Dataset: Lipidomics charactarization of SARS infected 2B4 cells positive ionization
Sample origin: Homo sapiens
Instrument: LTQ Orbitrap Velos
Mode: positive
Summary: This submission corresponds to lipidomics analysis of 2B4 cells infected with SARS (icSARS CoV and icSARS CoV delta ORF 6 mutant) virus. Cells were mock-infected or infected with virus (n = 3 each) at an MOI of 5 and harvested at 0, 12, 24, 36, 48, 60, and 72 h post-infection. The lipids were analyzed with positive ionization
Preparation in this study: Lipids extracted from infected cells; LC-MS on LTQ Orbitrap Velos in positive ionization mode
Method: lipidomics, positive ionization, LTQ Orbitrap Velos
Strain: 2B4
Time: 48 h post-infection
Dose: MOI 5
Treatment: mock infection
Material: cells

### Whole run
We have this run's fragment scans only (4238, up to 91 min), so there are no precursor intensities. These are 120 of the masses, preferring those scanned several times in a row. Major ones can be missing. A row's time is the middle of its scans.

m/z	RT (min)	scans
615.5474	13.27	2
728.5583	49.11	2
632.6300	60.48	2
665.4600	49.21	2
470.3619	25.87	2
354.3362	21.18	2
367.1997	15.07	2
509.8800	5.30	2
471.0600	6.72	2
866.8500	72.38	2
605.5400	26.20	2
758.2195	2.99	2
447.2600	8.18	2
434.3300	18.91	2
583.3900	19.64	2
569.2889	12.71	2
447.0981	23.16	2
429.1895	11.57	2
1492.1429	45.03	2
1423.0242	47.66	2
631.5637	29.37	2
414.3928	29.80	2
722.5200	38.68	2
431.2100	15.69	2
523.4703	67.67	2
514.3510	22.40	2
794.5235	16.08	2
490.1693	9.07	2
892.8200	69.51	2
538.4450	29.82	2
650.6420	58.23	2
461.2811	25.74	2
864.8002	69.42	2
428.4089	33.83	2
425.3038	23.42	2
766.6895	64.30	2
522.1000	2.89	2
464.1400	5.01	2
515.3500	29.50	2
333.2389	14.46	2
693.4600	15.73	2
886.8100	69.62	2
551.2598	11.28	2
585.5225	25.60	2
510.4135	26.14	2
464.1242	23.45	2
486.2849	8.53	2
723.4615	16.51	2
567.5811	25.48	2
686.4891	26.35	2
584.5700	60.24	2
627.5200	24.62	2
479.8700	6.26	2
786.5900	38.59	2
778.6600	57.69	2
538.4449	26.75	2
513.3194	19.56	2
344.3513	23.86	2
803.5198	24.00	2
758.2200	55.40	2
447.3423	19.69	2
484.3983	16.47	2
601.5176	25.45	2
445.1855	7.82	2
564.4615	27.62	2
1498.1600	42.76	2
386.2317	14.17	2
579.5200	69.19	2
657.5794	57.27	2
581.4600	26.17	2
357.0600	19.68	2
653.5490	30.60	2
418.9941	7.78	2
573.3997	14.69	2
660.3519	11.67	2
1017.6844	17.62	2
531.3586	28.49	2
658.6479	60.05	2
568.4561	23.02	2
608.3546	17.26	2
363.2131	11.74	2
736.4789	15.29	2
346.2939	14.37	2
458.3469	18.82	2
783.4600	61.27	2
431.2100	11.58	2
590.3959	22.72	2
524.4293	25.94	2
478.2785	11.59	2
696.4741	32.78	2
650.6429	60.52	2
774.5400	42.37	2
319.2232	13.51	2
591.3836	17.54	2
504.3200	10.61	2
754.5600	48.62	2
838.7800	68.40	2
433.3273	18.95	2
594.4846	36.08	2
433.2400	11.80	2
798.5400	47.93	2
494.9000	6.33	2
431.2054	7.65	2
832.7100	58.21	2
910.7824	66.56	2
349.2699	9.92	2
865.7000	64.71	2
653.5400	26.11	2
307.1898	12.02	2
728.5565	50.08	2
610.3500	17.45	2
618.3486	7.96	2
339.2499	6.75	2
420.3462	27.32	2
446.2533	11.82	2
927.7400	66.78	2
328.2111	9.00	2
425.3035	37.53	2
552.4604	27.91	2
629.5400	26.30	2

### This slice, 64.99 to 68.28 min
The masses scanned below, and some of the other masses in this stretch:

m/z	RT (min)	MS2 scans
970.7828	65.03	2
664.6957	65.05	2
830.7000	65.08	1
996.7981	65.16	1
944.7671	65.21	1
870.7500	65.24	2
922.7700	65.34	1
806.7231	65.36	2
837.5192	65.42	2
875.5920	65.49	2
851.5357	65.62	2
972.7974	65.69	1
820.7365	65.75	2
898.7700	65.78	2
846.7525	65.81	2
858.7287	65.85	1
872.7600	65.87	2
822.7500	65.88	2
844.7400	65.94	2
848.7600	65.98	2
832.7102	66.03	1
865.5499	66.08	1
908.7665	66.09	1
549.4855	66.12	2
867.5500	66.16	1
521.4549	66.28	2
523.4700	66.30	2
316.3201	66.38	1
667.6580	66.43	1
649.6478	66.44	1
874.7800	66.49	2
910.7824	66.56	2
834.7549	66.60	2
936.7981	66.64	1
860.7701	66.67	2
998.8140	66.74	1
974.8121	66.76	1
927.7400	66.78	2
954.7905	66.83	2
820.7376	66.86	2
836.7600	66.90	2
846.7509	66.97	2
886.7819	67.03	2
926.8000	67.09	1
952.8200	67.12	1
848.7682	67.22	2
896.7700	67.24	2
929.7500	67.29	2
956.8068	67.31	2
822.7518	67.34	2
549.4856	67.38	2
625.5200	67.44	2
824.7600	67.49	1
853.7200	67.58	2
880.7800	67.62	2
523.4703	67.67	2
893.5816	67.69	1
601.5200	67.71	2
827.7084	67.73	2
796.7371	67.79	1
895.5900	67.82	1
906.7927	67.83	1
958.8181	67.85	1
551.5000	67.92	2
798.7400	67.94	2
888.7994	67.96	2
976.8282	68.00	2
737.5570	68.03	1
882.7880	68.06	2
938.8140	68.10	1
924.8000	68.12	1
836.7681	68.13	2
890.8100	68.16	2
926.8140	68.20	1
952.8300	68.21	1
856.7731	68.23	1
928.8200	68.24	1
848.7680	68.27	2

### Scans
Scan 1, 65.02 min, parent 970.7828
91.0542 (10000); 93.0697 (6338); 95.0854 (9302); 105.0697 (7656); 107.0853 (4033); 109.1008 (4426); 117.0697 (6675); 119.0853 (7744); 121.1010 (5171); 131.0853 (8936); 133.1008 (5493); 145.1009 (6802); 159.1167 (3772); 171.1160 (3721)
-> C63H104NO6+; most likely C63H100O6 as [M+NH4]+. No structure assigned.
Fragment ions:
- 91.0542: C7H7+
- 93.0697: C7H9+
- 95.0854: C7H11+
- 105.0697: C8H9+
- 107.0853: C8H11+
- 109.1008: C8H13+
- 117.0697: C9H9+
- 119.0853: C9H11+
- 121.1010: C9H13+
- 131.0853: C10H11+
- 133.1008: C10H13+
- 145.1009: C11H13+
- 159.1167: C12H15+
- 171.1160: C13H15+

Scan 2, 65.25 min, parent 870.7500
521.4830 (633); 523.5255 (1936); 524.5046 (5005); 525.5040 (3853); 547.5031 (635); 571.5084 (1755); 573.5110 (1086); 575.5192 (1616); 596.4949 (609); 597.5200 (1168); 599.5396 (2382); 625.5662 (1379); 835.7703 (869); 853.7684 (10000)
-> Tentative composition C55H100NO6+.

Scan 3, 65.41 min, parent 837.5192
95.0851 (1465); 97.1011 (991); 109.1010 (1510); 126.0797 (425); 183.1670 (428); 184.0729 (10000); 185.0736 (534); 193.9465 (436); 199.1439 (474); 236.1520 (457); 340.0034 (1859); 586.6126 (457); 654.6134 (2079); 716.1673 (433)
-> Low-mass fragments fit 109.1010 C8H13+, 97.1011 C7H13+, 95.0851 C7H11+. Formula: undetermined. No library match.

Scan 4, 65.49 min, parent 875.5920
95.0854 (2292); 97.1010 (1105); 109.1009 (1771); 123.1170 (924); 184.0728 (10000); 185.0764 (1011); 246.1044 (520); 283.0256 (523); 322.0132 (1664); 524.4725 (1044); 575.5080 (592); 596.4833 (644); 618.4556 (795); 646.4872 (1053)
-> Low-mass fragments fit 123.1170 C9H15+, 109.1009 C8H13+, 97.1010 C7H13+, 95.0854 C7H11+. Formula: undetermined. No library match.

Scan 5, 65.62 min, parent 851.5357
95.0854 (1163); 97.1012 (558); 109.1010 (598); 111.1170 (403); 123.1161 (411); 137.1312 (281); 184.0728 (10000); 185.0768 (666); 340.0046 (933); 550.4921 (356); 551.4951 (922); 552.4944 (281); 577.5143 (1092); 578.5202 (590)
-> Low-mass fragments fit 109.1010 C8H13+, 97.1012 C7H13+, 95.0854 C7H11+. Formula: undetermined. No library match.

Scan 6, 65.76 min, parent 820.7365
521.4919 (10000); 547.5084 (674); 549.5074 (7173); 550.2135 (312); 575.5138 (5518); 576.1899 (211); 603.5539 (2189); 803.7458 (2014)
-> Tentative composition C51H98NO6+.

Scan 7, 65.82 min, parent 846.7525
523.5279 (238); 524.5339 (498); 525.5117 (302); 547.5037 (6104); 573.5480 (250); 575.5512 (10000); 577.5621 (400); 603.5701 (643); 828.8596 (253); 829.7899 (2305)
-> Tentative composition C53H100NO6+. This scan alone may not settle the call.

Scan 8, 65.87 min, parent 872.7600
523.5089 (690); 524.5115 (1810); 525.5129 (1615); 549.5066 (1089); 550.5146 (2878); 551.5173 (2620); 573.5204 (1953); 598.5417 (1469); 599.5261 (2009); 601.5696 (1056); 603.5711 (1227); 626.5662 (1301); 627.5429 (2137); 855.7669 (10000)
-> Tentative composition C55H100NO6+. The selected precursor is its M+2 isotope peak.

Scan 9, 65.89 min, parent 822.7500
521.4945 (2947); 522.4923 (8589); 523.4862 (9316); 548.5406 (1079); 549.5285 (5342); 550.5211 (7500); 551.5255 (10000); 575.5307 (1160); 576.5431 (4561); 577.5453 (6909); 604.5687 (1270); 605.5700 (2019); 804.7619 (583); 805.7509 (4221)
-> Tentative composition C51H100NO6+.

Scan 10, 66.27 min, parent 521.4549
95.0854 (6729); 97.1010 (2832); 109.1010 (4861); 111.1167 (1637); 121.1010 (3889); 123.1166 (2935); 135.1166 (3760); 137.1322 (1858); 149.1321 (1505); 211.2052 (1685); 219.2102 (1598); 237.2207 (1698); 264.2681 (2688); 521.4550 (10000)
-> C33H61O4+; most likely C33H62O5 as [M+H-H2O]+. No structure assigned.
Fragment ions:
- 95.0854: C7H11+
- 97.1010: C7H13+
- 109.1010: C8H13+
- 111.1167: C8H15+
- 121.1010: C9H13+
- 123.1166: C9H15+
- 135.1166: C10H15+
- 137.1322: C10H17+
- 149.1321: C11H17+
- 211.2052: C14H27O+
- 219.2102: C16H27+
- 237.2207: C16H29O+
- 521.4550: precursor

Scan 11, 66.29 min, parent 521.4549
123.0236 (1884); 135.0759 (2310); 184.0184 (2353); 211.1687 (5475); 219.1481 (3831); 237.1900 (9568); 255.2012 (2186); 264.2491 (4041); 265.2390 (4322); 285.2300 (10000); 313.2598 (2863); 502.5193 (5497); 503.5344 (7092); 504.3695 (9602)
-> Ion formula C33H61O4+; adduct and structure open. This scan alone may not settle the call. Some main peaks are unassigned, so the spectrum may be mixed.

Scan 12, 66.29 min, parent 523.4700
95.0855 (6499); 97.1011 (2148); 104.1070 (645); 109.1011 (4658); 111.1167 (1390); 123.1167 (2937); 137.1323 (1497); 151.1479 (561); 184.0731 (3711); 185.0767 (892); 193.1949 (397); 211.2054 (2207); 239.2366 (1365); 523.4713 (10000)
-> Low-mass fragments fit 151.1479 C11H19+, 137.1323 C10H17+, 123.1167 C9H15+, 111.1167 C8H15+, 109.1011 C8H13+, 104.1070 C5H14NO+, 97.1011 C7H13+, 95.0855 C7H11+. Formula: undetermined. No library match.

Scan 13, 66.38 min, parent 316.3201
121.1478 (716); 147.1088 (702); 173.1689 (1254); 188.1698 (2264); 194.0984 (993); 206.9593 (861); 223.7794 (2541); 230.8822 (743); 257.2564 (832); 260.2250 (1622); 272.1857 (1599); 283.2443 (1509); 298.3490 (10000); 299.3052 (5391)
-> Tentative composition C19H42NO2+.

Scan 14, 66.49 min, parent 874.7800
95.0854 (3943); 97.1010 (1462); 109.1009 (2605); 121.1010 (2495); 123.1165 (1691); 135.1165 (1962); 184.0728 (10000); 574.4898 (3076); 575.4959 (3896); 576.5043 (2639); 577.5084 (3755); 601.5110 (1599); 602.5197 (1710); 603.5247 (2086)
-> Low-mass fragments fit 135.1165 C10H15+, 123.1165 C9H15+, 121.1010 C9H13+, 109.1009 C8H13+, 97.1010 C7H13+, 95.0854 C7H11+. Formula: undetermined. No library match.

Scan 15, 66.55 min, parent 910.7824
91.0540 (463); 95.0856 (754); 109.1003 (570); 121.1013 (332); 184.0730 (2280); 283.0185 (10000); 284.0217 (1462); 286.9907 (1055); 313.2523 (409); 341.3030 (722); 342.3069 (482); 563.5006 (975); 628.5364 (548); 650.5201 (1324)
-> Tentative composition C58H104NO6+. Some main peaks are unassigned, so the spectrum may be mixed.

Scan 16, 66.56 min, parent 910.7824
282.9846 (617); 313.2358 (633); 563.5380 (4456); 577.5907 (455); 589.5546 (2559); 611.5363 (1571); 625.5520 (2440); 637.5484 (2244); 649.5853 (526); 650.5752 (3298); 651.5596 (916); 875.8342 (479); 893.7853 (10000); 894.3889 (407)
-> Ion formula C58H104NO6+; adduct and structure open.
Fragment ions:
- 313.2358: C18H33O4+
- 563.5380: C37H71O3+
- 577.5907: C39H77O2+
- 589.5546: C39H73O3+
- 611.5363: C41H71O3+
- 625.5520: C42H73O3+
- 893.7853: C58H103NO5+•

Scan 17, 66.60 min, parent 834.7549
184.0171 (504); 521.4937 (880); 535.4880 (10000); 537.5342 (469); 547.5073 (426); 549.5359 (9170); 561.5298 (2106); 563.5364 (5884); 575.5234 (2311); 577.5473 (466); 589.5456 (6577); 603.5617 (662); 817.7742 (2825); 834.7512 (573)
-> Ion formula C52H100NO6+; adduct and structure open. This scan alone may not settle the call.

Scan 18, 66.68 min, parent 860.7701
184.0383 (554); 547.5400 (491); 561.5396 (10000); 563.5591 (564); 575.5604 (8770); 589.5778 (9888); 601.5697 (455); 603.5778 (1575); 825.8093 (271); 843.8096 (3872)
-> Ion formula C54H102NO6+; adduct and structure open. This scan alone may not settle the call.
Fragment ions:
- 184.0383: C11H6NO2+

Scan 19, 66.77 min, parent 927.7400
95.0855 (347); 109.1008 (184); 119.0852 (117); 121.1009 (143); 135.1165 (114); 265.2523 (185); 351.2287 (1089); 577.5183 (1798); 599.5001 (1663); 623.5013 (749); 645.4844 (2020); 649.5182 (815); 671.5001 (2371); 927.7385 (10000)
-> Tentative composition C59H100NaO6+.
Fragment ions:
- 95.0855: C7H11+
- 109.1008: C8H13+
- 119.0852: C9H11+
- 121.1009: C9H13+
- 135.1165: C10H15+
- 265.2523: C18H33O+
- 351.2287: C22H32NaO2+
- 671.5001: C43H68NaO4+
- 927.7385: precursor

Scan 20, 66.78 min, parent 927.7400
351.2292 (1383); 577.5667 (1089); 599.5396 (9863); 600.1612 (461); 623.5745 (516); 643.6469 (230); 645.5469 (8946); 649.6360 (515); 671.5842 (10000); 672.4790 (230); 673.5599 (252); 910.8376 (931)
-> Ion formula C59H100NaO6+; adduct and structure open. This scan alone may not settle the call.
Fragment ions:
- 351.2292: C22H32NaO2+
- 599.5396: C40H71O3+
- 645.5469: C41H73O5+

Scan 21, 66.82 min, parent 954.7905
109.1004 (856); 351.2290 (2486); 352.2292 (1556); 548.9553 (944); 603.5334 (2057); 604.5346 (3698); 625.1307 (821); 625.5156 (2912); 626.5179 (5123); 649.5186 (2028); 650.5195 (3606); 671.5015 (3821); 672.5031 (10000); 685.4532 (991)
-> Low-mass fragments fit 109.1004 C8H13+. Formula: undetermined. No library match.

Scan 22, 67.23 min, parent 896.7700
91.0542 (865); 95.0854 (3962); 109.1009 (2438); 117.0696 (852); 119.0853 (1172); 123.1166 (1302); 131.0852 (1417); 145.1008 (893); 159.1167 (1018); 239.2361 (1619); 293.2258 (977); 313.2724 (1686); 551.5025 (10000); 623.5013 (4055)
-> Level 3: TG 54:6 | C57H98O6 | [M+NH4]+.
Fragment ions:
- 91.0542: C7H7+
- 95.0854: C7H11+
- 109.1009: C8H13+
- 117.0696: C9H9+
- 119.0853: C9H11+
- 123.1166: C9H15+
- 131.0852: C10H11+
- 145.1008: C11H13+
- 159.1167: C12H15+
- 239.2361: C16H31O+
- 293.2258: C22H29+
- 313.2724: C19H37O3+
- 551.5025: C35H67O4+
- 623.5013: C41H67O4+

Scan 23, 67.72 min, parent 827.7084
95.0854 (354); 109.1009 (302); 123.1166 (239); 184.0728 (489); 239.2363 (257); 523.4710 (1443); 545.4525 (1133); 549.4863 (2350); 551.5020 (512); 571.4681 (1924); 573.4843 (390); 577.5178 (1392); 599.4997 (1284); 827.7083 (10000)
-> C51H96NaO6+; most likely C51H96O6 as [M+Na]+. No structure assigned.
Fragment ions:
- 95.0854: C7H11+
- 109.1009: C8H13+
- 123.1166: C9H15+
- 239.2363: C16H31O+
- 545.4525: C33H62NaO4+
- 571.4681: C35H64NaO4+
- 573.4843: C35H66NaO4+
- 599.4997: C37H68NaO4+
- 827.7083: precursor

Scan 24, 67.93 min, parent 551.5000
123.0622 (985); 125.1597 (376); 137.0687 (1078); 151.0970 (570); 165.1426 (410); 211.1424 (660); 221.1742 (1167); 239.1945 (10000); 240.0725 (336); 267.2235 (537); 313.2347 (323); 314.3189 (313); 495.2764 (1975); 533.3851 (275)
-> Ion formula C35H67O4+; adduct and structure open. This scan alone may not settle the call.

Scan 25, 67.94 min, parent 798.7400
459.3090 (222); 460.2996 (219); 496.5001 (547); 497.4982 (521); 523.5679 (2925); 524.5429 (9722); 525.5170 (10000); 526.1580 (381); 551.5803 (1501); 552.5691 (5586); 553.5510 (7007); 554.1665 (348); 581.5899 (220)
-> Tentative composition C49H98NO6+. The selected precursor is its M+2 isotope peak.

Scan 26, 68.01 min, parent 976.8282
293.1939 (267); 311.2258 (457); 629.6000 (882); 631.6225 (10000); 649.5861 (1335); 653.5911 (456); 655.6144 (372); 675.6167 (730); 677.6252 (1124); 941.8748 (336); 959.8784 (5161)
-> Tentative composition C63H110NO6+. This scan alone may not settle the call.
Fragment ions:
- 629.6000: C46H77+

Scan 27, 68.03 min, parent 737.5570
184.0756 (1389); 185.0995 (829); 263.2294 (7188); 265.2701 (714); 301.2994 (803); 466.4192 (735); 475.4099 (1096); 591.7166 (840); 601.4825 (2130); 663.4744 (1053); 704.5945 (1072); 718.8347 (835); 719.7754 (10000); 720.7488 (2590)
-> Tentative composition C42H78N2O6P+. This scan alone may not settle the call. Some main peaks are unassigned, so the spectrum may be mixed.

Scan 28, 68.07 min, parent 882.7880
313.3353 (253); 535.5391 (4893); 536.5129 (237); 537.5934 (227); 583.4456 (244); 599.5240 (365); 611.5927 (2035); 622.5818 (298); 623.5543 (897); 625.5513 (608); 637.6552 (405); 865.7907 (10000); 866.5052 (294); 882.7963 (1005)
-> Tentative composition C57H104NO5+. This scan alone may not settle the call.
Fragment ions:
- 865.7907: C57H103NO4+•
- 882.7963: precursor

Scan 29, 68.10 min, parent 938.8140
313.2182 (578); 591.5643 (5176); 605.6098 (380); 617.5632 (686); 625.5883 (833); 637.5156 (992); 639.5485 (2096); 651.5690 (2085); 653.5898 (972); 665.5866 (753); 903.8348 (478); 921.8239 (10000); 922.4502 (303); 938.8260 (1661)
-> Tentative composition C60H108NO6+.

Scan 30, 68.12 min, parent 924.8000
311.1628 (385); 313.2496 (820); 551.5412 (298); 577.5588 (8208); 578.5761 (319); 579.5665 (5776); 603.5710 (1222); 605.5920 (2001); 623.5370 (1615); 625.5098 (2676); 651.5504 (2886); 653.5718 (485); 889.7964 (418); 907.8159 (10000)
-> Tentative composition C59H106NO6+.

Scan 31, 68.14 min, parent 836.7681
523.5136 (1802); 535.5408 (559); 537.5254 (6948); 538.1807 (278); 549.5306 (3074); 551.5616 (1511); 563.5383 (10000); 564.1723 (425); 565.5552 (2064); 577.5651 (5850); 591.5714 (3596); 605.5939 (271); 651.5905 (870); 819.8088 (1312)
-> Tentative composition C52H102NO6+.
Fragment ions:
- 537.5254: C35H69O3+
- 563.5383: C37H71O3+
- 565.5552: C37H73O3+
- 591.5714: C39H75O3+
- 651.5905: C41H79O5+

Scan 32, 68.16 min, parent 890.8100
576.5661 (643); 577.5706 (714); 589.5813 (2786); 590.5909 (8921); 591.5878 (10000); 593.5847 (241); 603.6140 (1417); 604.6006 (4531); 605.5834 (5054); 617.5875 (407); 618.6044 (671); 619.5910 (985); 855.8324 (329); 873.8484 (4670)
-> Tentative composition C56H106NO6+. The selected precursor is its M+2 isotope peak.

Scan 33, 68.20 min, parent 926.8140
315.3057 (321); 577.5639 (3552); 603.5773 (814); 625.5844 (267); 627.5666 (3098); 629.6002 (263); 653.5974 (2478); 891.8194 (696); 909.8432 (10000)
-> Tentative composition C59H108NO6+. Some main peaks are unassigned, so the spectrum may be mixed.

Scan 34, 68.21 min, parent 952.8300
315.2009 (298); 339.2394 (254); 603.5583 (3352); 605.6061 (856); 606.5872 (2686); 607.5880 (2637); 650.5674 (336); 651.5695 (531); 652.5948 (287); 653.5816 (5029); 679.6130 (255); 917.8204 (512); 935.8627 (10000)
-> Ion formula C61H110NO6+; adduct and structure open. This scan alone may not settle the call.

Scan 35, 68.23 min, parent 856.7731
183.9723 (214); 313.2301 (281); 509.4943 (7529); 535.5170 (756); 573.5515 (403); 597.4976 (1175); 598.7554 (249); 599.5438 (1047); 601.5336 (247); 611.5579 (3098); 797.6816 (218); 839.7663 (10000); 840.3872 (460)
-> Tentative composition C55H102NO5+.

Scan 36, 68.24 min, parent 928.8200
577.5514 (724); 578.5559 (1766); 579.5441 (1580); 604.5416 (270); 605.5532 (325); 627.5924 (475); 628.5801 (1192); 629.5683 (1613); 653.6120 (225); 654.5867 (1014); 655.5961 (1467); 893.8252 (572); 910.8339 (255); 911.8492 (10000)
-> Tentative composition C59H108NO6+. The selected precursor is its M+2 isotope peak.

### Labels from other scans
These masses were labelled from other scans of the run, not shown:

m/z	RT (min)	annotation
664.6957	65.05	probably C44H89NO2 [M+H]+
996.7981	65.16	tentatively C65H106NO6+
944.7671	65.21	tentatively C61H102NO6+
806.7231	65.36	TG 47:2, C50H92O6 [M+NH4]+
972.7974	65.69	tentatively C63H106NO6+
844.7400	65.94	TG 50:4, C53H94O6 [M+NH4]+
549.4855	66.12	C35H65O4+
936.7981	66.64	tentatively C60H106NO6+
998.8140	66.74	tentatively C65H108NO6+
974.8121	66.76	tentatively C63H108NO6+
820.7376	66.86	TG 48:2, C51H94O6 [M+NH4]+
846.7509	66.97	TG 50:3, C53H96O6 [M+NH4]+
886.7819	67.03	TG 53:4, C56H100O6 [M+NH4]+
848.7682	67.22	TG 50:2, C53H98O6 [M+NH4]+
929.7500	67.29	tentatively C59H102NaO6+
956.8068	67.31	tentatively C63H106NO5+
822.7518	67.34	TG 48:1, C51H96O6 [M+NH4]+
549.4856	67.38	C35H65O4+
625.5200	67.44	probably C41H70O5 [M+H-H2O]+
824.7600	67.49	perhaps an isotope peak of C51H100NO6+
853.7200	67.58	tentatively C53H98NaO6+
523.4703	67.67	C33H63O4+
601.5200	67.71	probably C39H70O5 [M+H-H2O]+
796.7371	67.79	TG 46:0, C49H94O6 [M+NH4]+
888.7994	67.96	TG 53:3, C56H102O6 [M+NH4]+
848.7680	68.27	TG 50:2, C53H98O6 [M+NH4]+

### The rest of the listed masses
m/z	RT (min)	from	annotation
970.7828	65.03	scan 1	probably C63H100O6 [M+NH4]+
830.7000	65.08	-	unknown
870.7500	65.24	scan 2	tentatively C55H100NO6+
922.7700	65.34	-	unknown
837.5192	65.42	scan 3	unknown
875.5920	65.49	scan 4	unknown
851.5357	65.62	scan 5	unknown
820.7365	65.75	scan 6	tentatively C51H98NO6+
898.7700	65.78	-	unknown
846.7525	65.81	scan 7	tentatively C53H100NO6+
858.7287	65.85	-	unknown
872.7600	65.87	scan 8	perhaps an isotope peak of C55H100NO6+
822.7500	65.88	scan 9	tentatively C51H100NO6+
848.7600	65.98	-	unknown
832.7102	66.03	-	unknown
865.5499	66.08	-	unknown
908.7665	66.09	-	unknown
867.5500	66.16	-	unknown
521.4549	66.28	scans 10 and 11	probably C33H62O5 [M+H-H2O]+
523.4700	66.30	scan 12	unknown
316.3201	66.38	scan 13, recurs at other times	tentatively C19H42NO2+ (perhaps background, or a peak's tail)
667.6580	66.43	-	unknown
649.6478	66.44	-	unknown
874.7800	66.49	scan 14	unknown
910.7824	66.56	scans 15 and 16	tentatively C58H104NO6+ (the spectrum may be mixed)
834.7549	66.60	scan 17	probably C52H100NO6+
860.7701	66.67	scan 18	probably C54H102NO6+
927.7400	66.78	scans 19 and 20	tentatively C59H100NaO6+
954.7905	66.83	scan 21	unknown
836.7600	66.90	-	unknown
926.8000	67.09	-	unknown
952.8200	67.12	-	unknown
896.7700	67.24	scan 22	TG 54:6, C57H98O6 [M+NH4]+
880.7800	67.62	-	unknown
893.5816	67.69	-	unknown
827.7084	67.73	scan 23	probably C51H96O6 [M+Na]+
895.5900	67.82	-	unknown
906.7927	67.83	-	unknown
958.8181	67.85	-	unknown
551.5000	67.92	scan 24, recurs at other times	probably C35H67O4+ (perhaps background, or a peak's tail)
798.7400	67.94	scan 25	perhaps an isotope peak of C49H98NO6+
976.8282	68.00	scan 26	tentatively C63H110NO6+
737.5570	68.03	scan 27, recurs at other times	tentatively C42H78N2O6P+ (the spectrum may be mixed) (perhaps background, or a peak's tail)
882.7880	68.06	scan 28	tentatively C57H104NO5+
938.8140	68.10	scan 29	tentatively C60H108NO6+
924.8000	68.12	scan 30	tentatively C59H106NO6+
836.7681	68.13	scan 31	tentatively C52H102NO6+
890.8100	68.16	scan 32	perhaps an isotope peak of C56H106NO6+
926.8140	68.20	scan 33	tentatively C59H108NO6+ (the spectrum may be mixed)
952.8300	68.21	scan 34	probably C61H110NO6+
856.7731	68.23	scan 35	tentatively C55H102NO5+
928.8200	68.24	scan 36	perhaps an isotope peak of C59H108NO6+